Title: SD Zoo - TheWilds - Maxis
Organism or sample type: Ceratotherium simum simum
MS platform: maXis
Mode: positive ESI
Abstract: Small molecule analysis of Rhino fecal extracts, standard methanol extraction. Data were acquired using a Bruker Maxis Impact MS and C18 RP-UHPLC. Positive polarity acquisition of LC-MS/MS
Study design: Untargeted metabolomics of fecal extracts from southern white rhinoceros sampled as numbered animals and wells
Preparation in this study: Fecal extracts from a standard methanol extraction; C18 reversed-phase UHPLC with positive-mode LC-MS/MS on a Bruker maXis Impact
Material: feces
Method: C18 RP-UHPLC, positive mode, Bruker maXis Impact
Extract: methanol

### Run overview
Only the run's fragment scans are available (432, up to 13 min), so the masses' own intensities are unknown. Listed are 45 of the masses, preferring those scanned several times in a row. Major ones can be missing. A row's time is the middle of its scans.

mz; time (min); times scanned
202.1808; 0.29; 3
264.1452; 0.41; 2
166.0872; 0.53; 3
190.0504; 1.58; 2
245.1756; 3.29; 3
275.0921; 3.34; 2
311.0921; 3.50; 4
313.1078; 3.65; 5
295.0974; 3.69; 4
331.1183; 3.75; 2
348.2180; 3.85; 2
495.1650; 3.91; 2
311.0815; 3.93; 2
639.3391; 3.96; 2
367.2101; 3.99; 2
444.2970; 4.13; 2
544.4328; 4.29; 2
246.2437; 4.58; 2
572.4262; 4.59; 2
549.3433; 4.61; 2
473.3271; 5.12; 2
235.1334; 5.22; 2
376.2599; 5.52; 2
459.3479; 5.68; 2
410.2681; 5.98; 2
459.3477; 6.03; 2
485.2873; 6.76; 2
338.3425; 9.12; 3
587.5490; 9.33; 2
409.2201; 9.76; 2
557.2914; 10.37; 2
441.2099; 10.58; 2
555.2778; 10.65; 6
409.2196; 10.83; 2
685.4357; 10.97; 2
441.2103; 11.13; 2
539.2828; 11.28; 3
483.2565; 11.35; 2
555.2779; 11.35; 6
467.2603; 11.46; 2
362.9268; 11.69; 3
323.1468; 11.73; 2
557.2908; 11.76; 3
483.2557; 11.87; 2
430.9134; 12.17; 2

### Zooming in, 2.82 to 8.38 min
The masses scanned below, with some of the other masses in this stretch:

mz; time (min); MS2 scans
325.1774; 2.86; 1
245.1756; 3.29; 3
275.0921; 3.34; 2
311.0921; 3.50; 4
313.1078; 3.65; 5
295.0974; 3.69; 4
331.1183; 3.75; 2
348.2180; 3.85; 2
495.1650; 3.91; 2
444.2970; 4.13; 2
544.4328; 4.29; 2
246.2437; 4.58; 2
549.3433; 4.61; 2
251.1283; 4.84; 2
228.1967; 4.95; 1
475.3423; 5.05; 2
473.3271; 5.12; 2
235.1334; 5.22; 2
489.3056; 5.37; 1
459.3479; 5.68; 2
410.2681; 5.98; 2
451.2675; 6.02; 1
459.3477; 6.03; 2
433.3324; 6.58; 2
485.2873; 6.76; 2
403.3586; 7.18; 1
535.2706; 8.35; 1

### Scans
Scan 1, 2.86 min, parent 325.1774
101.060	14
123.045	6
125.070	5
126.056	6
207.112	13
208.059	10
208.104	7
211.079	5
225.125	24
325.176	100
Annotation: Ion formula probably C16H25N2O5+. A better scan would help confirm this. Confidence 0.74.
Annotated peaks: 325.176 precursor | 225.125 C11H17N2O3+ | 126.056 C6H8NO2+ | 125.070 C6H9N2O+ | 101.060 C5H9O2+

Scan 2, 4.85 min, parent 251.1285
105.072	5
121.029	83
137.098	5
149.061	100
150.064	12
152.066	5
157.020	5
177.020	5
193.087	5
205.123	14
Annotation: C14H19O4+; most likely C14H18O4 as [M+H]+. No structure assigned. Confidence 0.96.
Annotated peaks: 205.123 C13H17O2+ (loss of CH2O2) | 193.087 C11H13O3+ (loss of C3H6O) | 149.061 C9H9O2+ | 121.029 C7H5O2+ | 105.072 C8H9+

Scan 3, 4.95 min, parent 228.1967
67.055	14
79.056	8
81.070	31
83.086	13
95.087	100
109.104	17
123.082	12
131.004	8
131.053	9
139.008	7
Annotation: Composition C13H26NO2+; not identified further. Confidence 1.00.
Annotated peaks: 123.082 C8H11O+ | 95.087 C7H11+ | 83.086 C6H11+ | 81.070 C6H9+ | 79.056 C6H7+ | 67.055 C5H7+

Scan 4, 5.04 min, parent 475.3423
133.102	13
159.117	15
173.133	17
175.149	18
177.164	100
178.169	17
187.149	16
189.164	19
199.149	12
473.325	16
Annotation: C29H47O5+; most likely C29H46O5 as [M+H]+. No structure assigned. Confidence 0.93.
Annotated peaks: 199.149 C15H19+ | 189.164 C14H21+ | 187.149 C14H19+ | 177.164 C13H21+ | 175.149 C13H19+ | 173.133 C13H17+ | 159.117 C12H15+ | 133.102 C10H13+

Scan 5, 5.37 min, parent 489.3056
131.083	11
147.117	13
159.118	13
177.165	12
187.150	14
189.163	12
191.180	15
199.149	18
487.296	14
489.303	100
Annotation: Low-mass fragments fit 159.118 C12H15+.

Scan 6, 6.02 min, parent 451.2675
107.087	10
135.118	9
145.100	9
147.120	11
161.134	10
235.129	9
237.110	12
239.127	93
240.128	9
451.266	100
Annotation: Low-mass fragments fit 161.134 C12H17+, 135.118 C10H15+, 107.087 C8H11+.

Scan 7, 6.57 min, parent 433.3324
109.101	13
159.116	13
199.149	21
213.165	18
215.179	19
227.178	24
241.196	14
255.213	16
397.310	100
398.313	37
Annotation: Level 2: trihydroxycholestanoic acid | C27H46O5 | [M+H-H2O]+ | CC(CCCC(C)C1CCC2C3C(O)CC4CC(O)CCC4(C)C3CC(O)C12C)C(=O)O.
Annotated peaks: 397.310 C27H41O2+ (loss of 2 H2O) | 255.213 C19H27+ | 241.196 C18H25+ | 213.165 C16H21+ | 199.149 C15H19+ | 109.101 C8H13+

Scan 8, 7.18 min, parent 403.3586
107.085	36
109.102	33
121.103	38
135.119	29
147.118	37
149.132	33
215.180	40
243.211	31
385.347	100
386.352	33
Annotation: Composition C27H47O2+; not identified further. Confidence 0.99. Likely class: Steroids and steroid derivatives.
Annotated peaks: 385.347 C27H45O+ (loss of H2O) | 243.211 C18H27+ | 215.180 C16H23+ | 149.132 C11H17+ | 147.118 C11H15+ | 135.119 C10H15+ | 121.103 C9H13+ | 109.102 C8H13+ | 107.085 C8H11+

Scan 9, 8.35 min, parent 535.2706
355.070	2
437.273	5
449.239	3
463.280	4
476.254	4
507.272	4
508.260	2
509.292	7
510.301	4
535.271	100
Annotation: Precursor loses HCN to 508.260.

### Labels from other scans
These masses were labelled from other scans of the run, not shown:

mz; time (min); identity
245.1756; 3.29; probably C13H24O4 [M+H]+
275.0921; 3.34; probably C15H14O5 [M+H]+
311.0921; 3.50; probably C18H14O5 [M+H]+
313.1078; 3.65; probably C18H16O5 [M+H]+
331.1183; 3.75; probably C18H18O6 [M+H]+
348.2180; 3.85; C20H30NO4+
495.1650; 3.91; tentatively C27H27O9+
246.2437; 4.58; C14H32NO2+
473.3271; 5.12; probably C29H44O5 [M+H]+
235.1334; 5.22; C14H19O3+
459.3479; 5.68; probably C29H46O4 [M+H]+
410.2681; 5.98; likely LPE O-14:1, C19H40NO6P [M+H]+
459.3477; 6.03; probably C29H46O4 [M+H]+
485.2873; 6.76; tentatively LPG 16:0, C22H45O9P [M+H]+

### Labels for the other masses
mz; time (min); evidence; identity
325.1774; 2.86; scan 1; tentatively C16H25N2O5+
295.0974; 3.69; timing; probably [M+H-2H2O]+ of the molecule that gives 331.1183 (C18H18O6)
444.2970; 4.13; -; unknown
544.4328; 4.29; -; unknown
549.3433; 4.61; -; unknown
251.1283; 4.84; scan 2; probably C14H18O4 [M+H]+
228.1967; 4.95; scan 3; C13H26NO2+
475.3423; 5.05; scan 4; probably C29H46O5 [M+H]+
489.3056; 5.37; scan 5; unknown
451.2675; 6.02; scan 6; unknown
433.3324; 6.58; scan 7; putatively trihydroxycholestanoic acid, C27H46O5 [M+H-H2O]+
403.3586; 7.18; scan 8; C27H47O2+
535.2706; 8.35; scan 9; unknown

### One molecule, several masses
- At 3.75 min, 2 masses probably come from one molecule, C18H18O6: 331.1183 [M+H]+ and 295.0974 [M+H-2H2O]+.